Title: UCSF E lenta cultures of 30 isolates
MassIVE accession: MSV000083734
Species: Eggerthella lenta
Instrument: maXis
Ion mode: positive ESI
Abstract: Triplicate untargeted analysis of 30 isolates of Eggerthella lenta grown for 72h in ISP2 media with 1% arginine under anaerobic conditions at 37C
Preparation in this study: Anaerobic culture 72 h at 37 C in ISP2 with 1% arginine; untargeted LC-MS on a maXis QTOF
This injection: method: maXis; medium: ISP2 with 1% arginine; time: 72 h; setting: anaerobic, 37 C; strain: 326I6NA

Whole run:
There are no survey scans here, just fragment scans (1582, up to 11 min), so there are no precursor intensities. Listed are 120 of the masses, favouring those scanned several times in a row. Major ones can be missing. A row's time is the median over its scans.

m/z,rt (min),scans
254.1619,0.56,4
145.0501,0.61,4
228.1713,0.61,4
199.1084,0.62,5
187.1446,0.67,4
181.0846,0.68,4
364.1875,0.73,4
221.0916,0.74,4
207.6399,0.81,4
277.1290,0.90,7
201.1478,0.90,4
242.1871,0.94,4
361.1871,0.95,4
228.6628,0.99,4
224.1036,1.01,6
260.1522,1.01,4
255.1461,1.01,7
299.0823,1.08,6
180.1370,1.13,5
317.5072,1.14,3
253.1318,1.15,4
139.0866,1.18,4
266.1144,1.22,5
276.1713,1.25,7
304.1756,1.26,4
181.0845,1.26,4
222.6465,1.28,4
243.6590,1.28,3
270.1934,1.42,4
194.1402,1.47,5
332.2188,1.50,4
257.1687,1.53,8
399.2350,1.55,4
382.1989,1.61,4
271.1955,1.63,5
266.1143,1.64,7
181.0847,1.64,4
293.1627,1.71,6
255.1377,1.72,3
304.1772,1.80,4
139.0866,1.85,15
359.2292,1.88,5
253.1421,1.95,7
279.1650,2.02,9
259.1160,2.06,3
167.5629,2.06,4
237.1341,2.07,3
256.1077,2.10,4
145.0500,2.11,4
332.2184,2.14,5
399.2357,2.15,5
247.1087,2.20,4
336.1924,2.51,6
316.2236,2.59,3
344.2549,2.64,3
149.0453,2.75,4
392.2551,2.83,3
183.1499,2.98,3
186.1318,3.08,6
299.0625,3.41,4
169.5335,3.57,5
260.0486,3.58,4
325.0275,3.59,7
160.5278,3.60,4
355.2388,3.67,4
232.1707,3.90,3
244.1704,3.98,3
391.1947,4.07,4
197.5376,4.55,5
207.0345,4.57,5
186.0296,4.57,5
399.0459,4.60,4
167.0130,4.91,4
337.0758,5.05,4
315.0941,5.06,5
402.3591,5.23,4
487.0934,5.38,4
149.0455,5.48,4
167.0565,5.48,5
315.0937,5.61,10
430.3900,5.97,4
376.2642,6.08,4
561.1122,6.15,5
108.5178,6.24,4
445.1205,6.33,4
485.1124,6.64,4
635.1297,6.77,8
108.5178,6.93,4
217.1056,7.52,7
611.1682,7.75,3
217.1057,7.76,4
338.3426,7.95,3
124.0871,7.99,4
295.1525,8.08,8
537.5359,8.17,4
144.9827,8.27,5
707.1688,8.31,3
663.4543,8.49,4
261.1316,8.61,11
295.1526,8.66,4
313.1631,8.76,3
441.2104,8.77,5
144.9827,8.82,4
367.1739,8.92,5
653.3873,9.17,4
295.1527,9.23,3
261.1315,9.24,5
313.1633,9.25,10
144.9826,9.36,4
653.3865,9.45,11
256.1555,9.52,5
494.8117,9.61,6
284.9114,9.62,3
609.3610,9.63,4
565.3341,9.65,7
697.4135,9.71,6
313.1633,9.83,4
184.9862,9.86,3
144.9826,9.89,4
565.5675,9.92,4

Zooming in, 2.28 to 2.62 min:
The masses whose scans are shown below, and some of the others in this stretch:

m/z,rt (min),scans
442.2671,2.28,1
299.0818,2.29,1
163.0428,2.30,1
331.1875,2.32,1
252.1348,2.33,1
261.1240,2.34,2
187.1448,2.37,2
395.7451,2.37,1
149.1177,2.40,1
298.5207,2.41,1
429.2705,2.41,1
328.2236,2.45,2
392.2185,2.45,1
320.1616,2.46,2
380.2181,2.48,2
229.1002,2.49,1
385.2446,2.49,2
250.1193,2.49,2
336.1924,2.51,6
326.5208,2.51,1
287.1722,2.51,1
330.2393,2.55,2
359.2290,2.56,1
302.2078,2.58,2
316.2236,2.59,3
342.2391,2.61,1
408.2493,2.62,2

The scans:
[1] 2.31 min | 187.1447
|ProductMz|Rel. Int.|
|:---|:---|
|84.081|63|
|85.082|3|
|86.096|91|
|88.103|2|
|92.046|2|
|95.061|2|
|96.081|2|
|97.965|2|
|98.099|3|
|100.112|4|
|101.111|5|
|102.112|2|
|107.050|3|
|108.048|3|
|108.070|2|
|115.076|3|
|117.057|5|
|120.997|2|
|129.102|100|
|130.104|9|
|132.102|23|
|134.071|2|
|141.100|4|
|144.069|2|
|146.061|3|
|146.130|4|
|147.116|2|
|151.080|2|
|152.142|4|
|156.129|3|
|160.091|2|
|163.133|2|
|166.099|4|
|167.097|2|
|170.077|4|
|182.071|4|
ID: Likely formula C9H18N2O2 ([M+H]+, ion C9H19N2O2+).
Peak assignments:
84.081: C5H10N+ (loss of C4H9NO2)
86.096: C5H12N+ (loss of C4H7NO2)
100.112: C6H14N+ (loss of C3H5NO2)
129.102: C6H13N2O+ (loss of C3H6O)
132.102: C6H14NO2+ (loss of C3H5N)

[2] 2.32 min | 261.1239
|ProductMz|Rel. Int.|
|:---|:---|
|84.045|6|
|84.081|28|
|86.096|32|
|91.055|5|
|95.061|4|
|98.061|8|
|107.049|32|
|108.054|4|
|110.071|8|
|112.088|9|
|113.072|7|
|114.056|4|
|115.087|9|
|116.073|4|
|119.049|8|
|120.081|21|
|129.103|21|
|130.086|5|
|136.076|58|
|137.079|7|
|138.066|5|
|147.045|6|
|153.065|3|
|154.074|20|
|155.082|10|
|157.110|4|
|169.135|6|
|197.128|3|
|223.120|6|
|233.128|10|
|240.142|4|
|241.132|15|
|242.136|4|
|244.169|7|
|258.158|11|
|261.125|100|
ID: Tentatively cyclo(tyrosyl-prolyl), O=C1NC(Cc2ccc(O)cc2)C(=O)N2CCCC12 or a related isomer (C14H16N2O3, [M+H]+).
Peak assignments:
84.045: C4H6NO+ (loss of C10H11NO2)
84.081: C5H10N+ (loss of C9H7NO3)
86.096: C5H12N+ (loss of C9H5NO3)
91.055: C7H7+ (loss of C7H10N2O3)
95.061: C5H7N2+ (loss of C9H10O3)
98.061: C5H8NO+ (loss of C9H9NO2)
107.049: C7H7O+ (loss of C7H10N2O2)
113.072: C5H9N2O+ (loss of C9H8O2)
114.056: C5H8NO2+ (loss of C9H9NO)
115.087: C5H11N2O+ (loss of C9H6O2)
119.049: C8H7O+ (loss of C6H10N2O2)
120.081: C8H10N+ (loss of C6H7NO3)
129.103: C6H13N2O+ (loss of C8H4O2)
130.086: C6H12NO2+ (loss of C8H5NO)
136.076: C8H10NO+ (loss of C6H7NO2)
147.045: C9H7O2+ (loss of C5H10N2O)
153.065: C7H9N2O2+ (loss of C7H8O)
154.074: C7H10N2O2+•
155.082: C7H11N2O2+ (loss of C7H6O)
233.128: C13H17N2O2+ (loss of CO)
261.125: C14H17N2O3+ precursor

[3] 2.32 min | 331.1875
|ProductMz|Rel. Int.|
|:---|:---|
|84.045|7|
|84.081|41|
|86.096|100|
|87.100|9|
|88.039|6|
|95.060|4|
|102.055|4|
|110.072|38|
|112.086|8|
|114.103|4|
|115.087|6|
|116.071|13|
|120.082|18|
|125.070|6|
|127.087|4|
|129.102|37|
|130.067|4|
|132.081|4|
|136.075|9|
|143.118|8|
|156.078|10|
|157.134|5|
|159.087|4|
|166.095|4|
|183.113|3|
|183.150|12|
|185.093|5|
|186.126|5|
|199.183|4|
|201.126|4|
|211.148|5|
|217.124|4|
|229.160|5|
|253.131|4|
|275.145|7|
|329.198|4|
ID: Fragments with one fitting formula: 120.082 C8H10N+, 116.071 C5H10NO2+, 115.087 C5H11N2O+, 88.039 C3H6NO2+, 86.096 C5H12N+, 84.081 C5H10N+, 84.045 C4H6NO+. Possible markers: 120.082 (phenylalanine immonium), 86.096 (leucine or isoleucine immonium), 84.081 (lysine or pipecolate immonium). Formula candidates: C15H27N2O6+, score 0.40. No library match.

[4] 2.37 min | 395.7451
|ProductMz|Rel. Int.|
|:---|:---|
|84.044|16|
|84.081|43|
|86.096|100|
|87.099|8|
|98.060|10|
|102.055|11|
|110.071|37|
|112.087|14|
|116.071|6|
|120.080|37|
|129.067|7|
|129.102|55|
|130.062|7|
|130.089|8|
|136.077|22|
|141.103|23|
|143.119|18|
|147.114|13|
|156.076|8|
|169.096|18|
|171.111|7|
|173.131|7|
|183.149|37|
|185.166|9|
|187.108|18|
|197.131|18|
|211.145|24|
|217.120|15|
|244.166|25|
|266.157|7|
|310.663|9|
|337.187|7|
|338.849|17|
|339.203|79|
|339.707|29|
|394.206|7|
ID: Fragments with one fitting formula: 143.119 C7H15N2O+, 141.103 C7H13N2O+, 120.080 C8H10N+, 116.071 C5H10NO2+, 102.055 C4H8NO2+, 86.096 C5H12N+, 84.081 C5H10N+, 84.044 C4H6NO+. Possible markers: 120.080 (phenylalanine immonium), 86.096 (leucine or isoleucine immonium), 84.081 (lysine or pipecolate immonium). No formula scored well. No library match.

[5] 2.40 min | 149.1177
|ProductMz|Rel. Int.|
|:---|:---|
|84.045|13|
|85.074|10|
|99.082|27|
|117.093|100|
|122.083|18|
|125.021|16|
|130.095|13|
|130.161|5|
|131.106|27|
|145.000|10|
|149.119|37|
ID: The ion is C7H17O3+. A better scan would help confirm this. Much of the strong signal is not assigned to this ion.

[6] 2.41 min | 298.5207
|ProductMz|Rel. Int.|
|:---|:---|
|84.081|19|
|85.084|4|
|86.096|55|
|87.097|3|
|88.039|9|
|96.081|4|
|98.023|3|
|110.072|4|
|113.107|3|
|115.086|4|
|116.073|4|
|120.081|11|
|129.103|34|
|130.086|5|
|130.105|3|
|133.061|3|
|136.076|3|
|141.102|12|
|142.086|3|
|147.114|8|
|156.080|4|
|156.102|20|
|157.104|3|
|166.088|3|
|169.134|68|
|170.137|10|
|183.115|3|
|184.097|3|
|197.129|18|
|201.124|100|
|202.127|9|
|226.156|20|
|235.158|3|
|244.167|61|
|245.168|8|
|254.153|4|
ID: Fragments with one fitting formula: 88.039 C3H6NO2+, 86.096 C5H12N+, 84.081 C5H10N+. Possible markers: 86.096 (leucine or isoleucine immonium), 84.081 (lysine or pipecolate immonium). No formula scored well. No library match.

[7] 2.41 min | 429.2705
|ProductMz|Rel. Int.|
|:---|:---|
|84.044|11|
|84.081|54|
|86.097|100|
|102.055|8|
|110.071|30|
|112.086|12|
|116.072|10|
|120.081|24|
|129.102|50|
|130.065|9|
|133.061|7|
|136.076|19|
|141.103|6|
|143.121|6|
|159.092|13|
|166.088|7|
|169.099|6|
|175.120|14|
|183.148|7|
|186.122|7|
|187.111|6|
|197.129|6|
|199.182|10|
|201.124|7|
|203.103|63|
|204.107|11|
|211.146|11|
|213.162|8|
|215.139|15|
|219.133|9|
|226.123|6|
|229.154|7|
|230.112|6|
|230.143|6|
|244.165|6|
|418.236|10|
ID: Likely formula C20H36N4O6 ([M+H]+, ion C20H37N4O6+). A better scan would help confirm this.
Peak assignments:
84.044: C4H6NO+
84.081: C5H10N+
86.097: C5H12N+
102.055: C4H8NO2+
110.071: C5H8N3+
112.086: C5H10N3+
116.072: C5H10NO2+
120.081: C8H10N+
129.102: C6H13N2O+
130.065: C9H8N+
133.061: C4H9N2O3+
136.076: C8H10NO+
141.103: C7H13N2O+
159.092: C10H11N2+
175.120: C6H15N4O2+
197.129: C10H17N2O2+
199.182: C11H23N2O+
201.124: C9H17N2O3+
203.103: C8H15N2O4+
215.139: C10H19N2O3+
226.123: C15H16NO+
229.154: C11H21N2O3+
244.165: C11H22N3O3+ (loss of C9H15NO3)

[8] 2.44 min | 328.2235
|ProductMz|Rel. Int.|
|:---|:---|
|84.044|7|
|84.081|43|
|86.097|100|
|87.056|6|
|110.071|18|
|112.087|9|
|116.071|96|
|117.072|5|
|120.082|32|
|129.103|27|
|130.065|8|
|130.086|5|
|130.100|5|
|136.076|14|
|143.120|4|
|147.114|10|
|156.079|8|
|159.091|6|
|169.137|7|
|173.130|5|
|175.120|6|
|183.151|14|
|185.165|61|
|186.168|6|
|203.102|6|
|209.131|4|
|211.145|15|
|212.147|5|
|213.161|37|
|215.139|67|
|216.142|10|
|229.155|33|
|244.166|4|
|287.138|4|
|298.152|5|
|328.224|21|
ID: Likely formula C16H29N3O4 ([M+H]+, ion C16H30N3O4+).
Chance of each structure for C16H29N3O4 [M+H]+:
Val-Leu-Pro, CC(C)CC(NC(=O)C(N)C(C)C)C(=O)N1CCCC1C(=O)O, p=0.04
Leu-Val-Pro, CC(C)CC(N)C(=O)NC(C(=O)N1CCCC1C(=O)O)C(C)C, p=0.04
Val-Ile-Pro, CCC(C)C(NC(=O)C(N)C(C)C)C(=O)N1CCCC1C(=O)O, p=0.03
Ile-Val-Pro, CCC(C)C(N)C(=O)NC(C(=O)N1CCCC1C(=O)O)C(C)C, p=0.03
not listed, p=0.86
Peak assignments:
84.044: C4H6NO+
84.081: C5H10N+
86.097: C5H12N+
87.056: C3H7N2O+
110.071: C5H8N3+
112.087: C5H10N3+
116.071: C5H10NO2+
120.082: C8H10N+
129.103: C6H13N2O+ (loss of C10H17NO3)
130.065: C9H8N+
130.086: C6H12NO2+ (loss of C10H18N2O2)
136.076: C8H10NO+ (loss of C8H20N2O3)
147.114: C6H15N2O2+ (loss of C10H15NO2)
159.091: C10H11N2+
173.130: C8H17N2O2+ (loss of C8H13NO2)
185.165: C10H21N2O+ (loss of C6H9NO3)
203.102: C8H15N2O4+ (loss of C8H15N)
211.145: C11H19N2O2+ (loss of C5H11NO2)
213.161: C11H21N2O2+ (loss of C5H9NO2)
215.139: C10H19N2O3+ (loss of C6H11NO)
229.155: C11H21N2O3+ (loss of C5H9NO)
244.166: C11H22N3O3+ (loss of C5H8O)
328.224: C16H30N3O4+ precursor

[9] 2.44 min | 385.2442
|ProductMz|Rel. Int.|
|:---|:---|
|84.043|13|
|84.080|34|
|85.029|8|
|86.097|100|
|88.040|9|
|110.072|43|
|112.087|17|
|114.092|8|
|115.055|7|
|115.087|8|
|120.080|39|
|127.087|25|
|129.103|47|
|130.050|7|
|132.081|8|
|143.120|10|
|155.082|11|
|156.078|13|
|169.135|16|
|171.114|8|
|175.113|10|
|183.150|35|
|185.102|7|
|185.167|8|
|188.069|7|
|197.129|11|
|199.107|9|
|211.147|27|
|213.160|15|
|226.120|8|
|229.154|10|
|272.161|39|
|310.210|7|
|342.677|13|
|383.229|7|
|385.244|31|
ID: Likely formula C18H32N4O5 ([M+H]+, ion C18H33N4O5+). A better scan would help confirm this.
Peak assignments:
84.080: C5H10N+
85.029: C4H5O2+
86.097: C5H12N+
88.040: C3H6NO2+
110.072: C5H8N3+
112.087: C5H10N3+
114.092: C6H12NO+
115.055: C9H7+
115.087: C5H11N2O+
120.080: C8H10N+
127.087: C6H11N2O+
129.103: C6H13N2O+
130.050: C5H8NO3+
132.081: C9H10N+
155.082: C7H11N2O2+
156.078: C6H10N3O2+
175.113: C12H15O+
183.150: C10H19N2O+
197.129: C10H17N2O2+ (loss of C8H16N2O3)
199.107: C9H15N2O3+ (loss of C9H18N2O2)
211.147: C16H19+
213.160: C11H21N2O2+ (loss of C7H12N2O3)
226.120: C10H16N3O3+ (loss of C8H17NO2)
229.154: C11H21N2O3+ (loss of C7H12N2O2)
272.161: C12H22N3O4+ (loss of C6H11NO)
385.244: C18H33N4O5+ precursor

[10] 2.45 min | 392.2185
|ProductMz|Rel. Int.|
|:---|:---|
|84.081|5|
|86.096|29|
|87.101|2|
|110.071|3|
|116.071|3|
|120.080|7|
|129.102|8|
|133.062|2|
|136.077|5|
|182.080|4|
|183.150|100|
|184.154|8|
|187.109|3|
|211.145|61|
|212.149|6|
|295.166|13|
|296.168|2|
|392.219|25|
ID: Tentatively Pro-Leu-Tyr, CC(C)CC(NC(=O)C1CCCN1)C(=O)NC(Cc1ccc(O)cc1)C(=O)O or a related isomer (C20H29N3O5, [M+H]+).
Chance of each structure for C20H29N3O5 [M+H]+:
Pro-Leu-Tyr, CC(C)CC(NC(=O)C1CCCN1)C(=O)NC(Cc1ccc(O)cc1)C(=O)O, p=0.13
Pro-Ile-Tyr, CCC(C)C(NC(=O)C1CCCN1)C(=O)NC(Cc1ccc(O)cc1)C(=O)O, p=0.07
not listed, p=0.80
Peak assignments:
84.081: C5H10N+
86.096: C5H12N+
120.080: C8H10N+
129.102: C6H13N2O+
136.077: C8H10NO+
183.150: C10H19N2O+
211.145: C11H19N2O2+ (loss of C9H11NO3)
295.166: C15H23N2O4+ (loss of C5H7NO)
392.219: C20H30N3O5+ precursor

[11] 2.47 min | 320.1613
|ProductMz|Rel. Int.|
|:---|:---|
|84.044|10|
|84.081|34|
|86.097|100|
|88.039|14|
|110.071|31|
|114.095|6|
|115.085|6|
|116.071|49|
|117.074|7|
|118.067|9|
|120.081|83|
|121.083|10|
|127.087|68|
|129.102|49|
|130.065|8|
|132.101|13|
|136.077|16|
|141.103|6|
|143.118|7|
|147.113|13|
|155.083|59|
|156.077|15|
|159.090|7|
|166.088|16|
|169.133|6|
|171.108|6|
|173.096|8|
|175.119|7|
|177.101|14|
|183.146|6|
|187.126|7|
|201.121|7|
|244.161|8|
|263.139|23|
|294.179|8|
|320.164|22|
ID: Likely formula C16H21N3O4 ([M+H]+, ion C16H22N3O4+).
Chance of each structure for C16H21N3O4 [M+H]+:
Gly-Phe-Pro, NCC(=O)NC(Cc1ccccc1)C(=O)N1CCCC1C(=O)O, p=0.10
Gly-Pro-Phe, NCC(=O)N1CCCC1C(=O)NC(Cc1ccccc1)C(=O)O, p=0.10
not listed, p=0.80
Peak assignments:
84.044: C4H6NO+
84.081: C5H10N+
86.097: C5H12N+
88.039: C3H6NO2+
110.071: C5H8N3+
116.071: C5H10NO2+
120.081: C8H10N+
127.087: C6H11N2O+ (loss of C10H11NO3)
129.102: C6H13N2O+ (loss of C10H9NO3)
130.065: C9H8N+ (loss of C7H14N2O4)
136.077: C8H10NO+ (loss of C8H12N2O3)
141.103: C7H13N2O+ (loss of C9H9NO3)
143.118: C7H15N2O+ (loss of C9H7NO3)
147.113: C6H15N2O2+ (loss of C10H7NO2)
155.083: C7H11N2O2+ (loss of C9H11NO2)
156.077: C6H10N3O2+ (loss of C10H12O2)
169.133: C9H17N2O+ (loss of C7H5NO3)
173.096: C12H13O+ (loss of C4H9N3O3)
263.139: C14H19N2O3+ (loss of C2H3NO)
320.164: C16H22N3O4+ precursor

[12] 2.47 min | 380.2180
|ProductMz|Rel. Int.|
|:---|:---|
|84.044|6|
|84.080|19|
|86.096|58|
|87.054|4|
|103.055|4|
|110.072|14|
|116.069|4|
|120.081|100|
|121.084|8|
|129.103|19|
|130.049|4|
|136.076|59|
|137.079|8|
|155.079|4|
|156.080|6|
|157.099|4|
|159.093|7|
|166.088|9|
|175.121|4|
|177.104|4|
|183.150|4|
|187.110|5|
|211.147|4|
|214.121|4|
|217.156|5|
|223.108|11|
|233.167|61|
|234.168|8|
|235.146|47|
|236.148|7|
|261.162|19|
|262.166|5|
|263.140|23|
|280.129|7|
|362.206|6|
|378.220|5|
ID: Tentatively Leu-Phe-Thr, CC(C)CC(N)C(=O)NC(Cc1ccccc1)C(=O)NC(C(=O)O)C(C)O or a related isomer (C19H29N3O5, [M+H]+).
Chance of each structure for C19H29N3O5 [M+H]+:
Leu-Phe-Thr, CC(C)CC(N)C(=O)NC(Cc1ccccc1)C(=O)NC(C(=O)O)C(C)O, p=0.10
not listed, p=0.90
Peak assignments:
84.044: C4H6NO+
84.080: C5H10N+
86.096: C5H12N+
103.055: C8H7+
110.072: C5H8N3+
120.081: C8H10N+
129.103: C6H13N2O+
136.076: C8H10NO+
166.088: C9H12NO2+
183.150: C10H19N2O+ (loss of C9H11NO4)
217.156: C10H21N2O3+ (loss of C9H9NO2)
223.108: C11H15N2O3+ (loss of C8H15NO2)
233.167: C14H21N2O+ (loss of C5H9NO4)
235.146: C13H19N2O2+ (loss of C6H11NO3)
261.162: C15H21N2O2+ (loss of C4H9NO3)
263.140: C14H19N2O3+ (loss of C5H11NO2)
280.129: C13H18N3O4+ (loss of C6H12O)
362.206: C19H28N3O4+ (loss of H2O)

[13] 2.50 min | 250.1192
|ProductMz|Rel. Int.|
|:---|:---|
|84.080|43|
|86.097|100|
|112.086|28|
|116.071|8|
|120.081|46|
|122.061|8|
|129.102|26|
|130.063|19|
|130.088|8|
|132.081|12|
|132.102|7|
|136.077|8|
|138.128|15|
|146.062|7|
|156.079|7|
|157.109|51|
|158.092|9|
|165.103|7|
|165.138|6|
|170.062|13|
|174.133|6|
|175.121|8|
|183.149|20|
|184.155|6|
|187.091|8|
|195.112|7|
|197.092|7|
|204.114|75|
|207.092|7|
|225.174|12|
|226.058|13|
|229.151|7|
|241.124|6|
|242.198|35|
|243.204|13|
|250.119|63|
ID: Tentative composition C12H16N3O3+.
Peak assignments:
84.080: C5H10N+ (loss of C7H6N2O3)
86.097: C5H12N+ (loss of C7H4N2O3)
116.071: C5H10NO2+ (loss of C7H6N2O)
120.081: C8H10N+ (loss of C4H6N2O3)
122.061: C7H8NO+ (loss of C5H8N2O2)
129.102: C6H13N2O+ (loss of C6H3NO2)
132.081: C9H10N+ (loss of C3H6N2O3)
138.128: C9H16N+ (loss of C3N2O3)
158.092: C6H12N3O2+ (loss of C6H4O)
165.103: C9H13N2O+ (loss of C3H3NO2)
197.092: C9H13N2O3+ (loss of C3H3N)
204.114: C11H14N3O+ (loss of CH2O2)
250.119: C12H16N3O3+ precursor

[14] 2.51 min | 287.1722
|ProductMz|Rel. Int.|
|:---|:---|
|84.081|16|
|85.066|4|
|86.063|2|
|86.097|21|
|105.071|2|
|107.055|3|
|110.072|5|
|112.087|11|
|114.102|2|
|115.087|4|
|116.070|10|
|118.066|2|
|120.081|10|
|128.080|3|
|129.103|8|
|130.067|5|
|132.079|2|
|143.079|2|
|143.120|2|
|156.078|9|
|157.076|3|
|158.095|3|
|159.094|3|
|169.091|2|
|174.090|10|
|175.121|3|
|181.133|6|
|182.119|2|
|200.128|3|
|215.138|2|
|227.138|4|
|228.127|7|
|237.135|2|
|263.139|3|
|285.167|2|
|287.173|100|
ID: Likely formula C12H22N4O4 ([M+H]+, ion C12H23N4O4+).
Peak assignments:
84.081: C5H10N+
86.097: C5H12N+
105.071: C8H9+ (loss of C4H14N4O4)
110.072: C5H8N3+ (loss of C7H15NO4)
112.087: C5H10N3+ (loss of C7H13NO4)
114.102: C5H12N3+ (loss of C7H11NO4)
115.087: C5H11N2O+ (loss of C7H12N2O3)
116.070: C5H10NO2+ (loss of C7H13N3O2)
118.066: C8H8N+
120.081: C8H10N+ (loss of C4H13N3O4)
129.103: C6H13N2O+ (loss of C6H10N2O3)
156.078: C6H10N3O2+ (loss of C6H13NO2)
157.076: C10H9N2+
181.133: C10H17N2O+ (loss of C2H6N2O3)
182.119: C10H16NO2+ (loss of C2H7N3O2)
200.128: C10H18NO3+ (loss of C2H5N3O)
215.138: C10H19N2O3+ (loss of C2H4N2O)
227.138: C11H19N2O3+ (loss of CH4N2O)
237.135: C11H17N4O2+
287.173: C12H23N4O4+ precursor

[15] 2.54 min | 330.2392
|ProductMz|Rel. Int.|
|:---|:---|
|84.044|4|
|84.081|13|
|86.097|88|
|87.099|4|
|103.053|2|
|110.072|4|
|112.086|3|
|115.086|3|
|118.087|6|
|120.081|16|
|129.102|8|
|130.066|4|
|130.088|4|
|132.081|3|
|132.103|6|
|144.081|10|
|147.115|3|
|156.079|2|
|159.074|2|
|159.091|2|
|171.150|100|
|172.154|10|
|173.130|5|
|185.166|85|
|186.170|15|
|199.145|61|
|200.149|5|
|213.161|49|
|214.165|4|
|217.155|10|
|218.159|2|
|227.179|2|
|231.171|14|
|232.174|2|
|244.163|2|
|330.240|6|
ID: Likely formula C16H31N3O4 ([M+H]+, ion C16H32N3O4+).
Chance of each structure for C16H31N3O4 [M+H]+:
Leu-Val-Val, CC(C)CC(N)C(=O)NC(C(=O)NC(C(=O)O)C(C)C)C(C)C, p=0.08
Ile-Val-Val, CCC(C)C(N)C(=O)NC(C(=O)NC(C(=O)O)C(C)C)C(C)C, p=0.04
not listed, p=0.88
Peak assignments:
84.044: C4H6NO+
84.081: C5H10N+
86.097: C5H12N+
118.087: C5H12NO2+
120.081: C8H10N+
129.102: C6H13N2O+
130.066: C9H8N+
132.103: C6H14NO2+ (loss of C10H18N2O2)
144.081: C10H10N+
171.150: C9H19N2O+ (loss of C7H13NO3)
173.130: C8H17N2O2+ (loss of C8H15NO2)
185.166: C10H21N2O+ (loss of C6H11NO3)
199.145: C10H19N2O2+ (loss of C6H13NO2)
213.161: C11H21N2O2+ (loss of C5H11NO2)
217.155: C10H21N2O3+ (loss of C6H11NO)
231.171: C11H23N2O3+ (loss of C5H9NO)
330.240: C16H32N3O4+ precursor

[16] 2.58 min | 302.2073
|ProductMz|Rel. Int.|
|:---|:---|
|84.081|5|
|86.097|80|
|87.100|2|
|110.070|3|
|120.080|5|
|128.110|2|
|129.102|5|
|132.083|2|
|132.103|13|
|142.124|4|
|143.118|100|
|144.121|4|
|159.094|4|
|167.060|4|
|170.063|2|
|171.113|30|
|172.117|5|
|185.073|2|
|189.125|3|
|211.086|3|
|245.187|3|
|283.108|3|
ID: Likely formula C14H27N3O4 ([M+H]+, ion C14H28N3O4+).
Chance of each structure for C14H27N3O4 [M+H]+:
Gly-Ile-Ile, CCC(C)C(NC(=O)C(NC(=O)CN)C(C)CC)C(=O)O, p=0.17
Gly-Leu-Ile, CCC(C)C(NC(=O)C(CC(C)C)NC(=O)CN)C(=O)O, p=0.05
Gly-Ile-Leu, CCC(C)C(NC(=O)CN)C(=O)NC(CC(C)C)C(=O)O, p=0.04
not listed, p=0.74
Peak assignments:
84.081: C5H10N+
86.097: C5H12N+
120.080: C8H10N+
129.102: C6H13N2O+ (loss of C8H15NO3)
132.103: C6H14NO2+ (loss of C8H14N2O2)
142.124: C8H16NO+ (loss of C6H12N2O3)
143.118: C7H15N2O+ (loss of C7H13NO3)
171.113: C8H15N2O2+ (loss of C6H13NO2)

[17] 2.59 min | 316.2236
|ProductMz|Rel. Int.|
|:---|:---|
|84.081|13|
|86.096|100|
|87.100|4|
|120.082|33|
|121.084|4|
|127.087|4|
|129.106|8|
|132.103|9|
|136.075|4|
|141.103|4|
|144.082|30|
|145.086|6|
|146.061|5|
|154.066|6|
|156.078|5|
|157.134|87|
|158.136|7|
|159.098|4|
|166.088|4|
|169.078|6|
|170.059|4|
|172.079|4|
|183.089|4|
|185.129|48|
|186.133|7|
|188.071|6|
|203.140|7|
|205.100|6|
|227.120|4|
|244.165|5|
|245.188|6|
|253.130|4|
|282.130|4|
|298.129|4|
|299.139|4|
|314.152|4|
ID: Likely formula C15H29N3O4 ([M+H]+, ion C15H30N3O4+).
Peak assignments:
84.081: C5H10N+
86.096: C5H12N+
120.082: C8H10N+
132.103: C6H14NO2+ (loss of C9H16N2O2)
141.103: C7H13N2O+ (loss of C8H17NO3)
144.082: C10H10N+
146.061: C9H8NO+
154.066: C11H8N+
157.134: C8H17N2O+ (loss of C7H13NO3)
166.088: C9H12NO2+
185.129: C9H17N2O2+ (loss of C6H13NO2)
203.140: C9H19N2O3+ (loss of C6H11NO)
244.165: C11H22N3O3+ (loss of C4H8O)
245.188: C12H25N2O3+ (loss of C3H5NO)

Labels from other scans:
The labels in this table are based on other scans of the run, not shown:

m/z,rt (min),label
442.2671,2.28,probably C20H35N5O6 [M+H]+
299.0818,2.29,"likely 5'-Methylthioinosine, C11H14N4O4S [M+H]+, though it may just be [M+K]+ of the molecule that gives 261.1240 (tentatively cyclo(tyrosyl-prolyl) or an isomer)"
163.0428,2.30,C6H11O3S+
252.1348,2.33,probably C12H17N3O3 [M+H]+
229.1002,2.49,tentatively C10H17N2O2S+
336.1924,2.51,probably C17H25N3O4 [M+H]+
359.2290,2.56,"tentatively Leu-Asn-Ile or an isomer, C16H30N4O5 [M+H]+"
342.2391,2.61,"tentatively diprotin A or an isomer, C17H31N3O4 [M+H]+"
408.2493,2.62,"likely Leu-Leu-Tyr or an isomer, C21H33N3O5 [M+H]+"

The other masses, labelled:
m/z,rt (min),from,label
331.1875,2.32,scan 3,unknown
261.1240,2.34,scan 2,"tentatively cyclo(tyrosyl-prolyl) or an isomer, C14H16N2O3 [M+H]+"
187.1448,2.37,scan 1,probably C9H18N2O2 [M+H]+
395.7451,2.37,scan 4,unknown
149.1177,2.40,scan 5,probably C7H17O3+ (the spectrum may be mixed)
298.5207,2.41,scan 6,unknown
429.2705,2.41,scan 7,probably C20H36N4O6 [M+H]+
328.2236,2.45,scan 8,probably C16H29N3O4 [M+H]+
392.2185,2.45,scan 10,"tentatively Pro-Leu-Tyr or an isomer, C20H29N3O5 [M+H]+"
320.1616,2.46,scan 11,probably C16H21N3O4 [M+H]+
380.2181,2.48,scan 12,"tentatively Leu-Phe-Thr or an isomer, C19H29N3O5 [M+H]+"
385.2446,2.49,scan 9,probably C18H32N4O5 [M+H]+
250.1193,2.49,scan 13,tentatively C12H16N3O3+
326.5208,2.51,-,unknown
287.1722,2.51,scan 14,probably C12H22N4O4 [M+H]+
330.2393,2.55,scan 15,probably C16H31N3O4 [M+H]+
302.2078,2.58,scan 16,probably C14H27N3O4 [M+H]+
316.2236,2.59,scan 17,probably C15H29N3O4 [M+H]+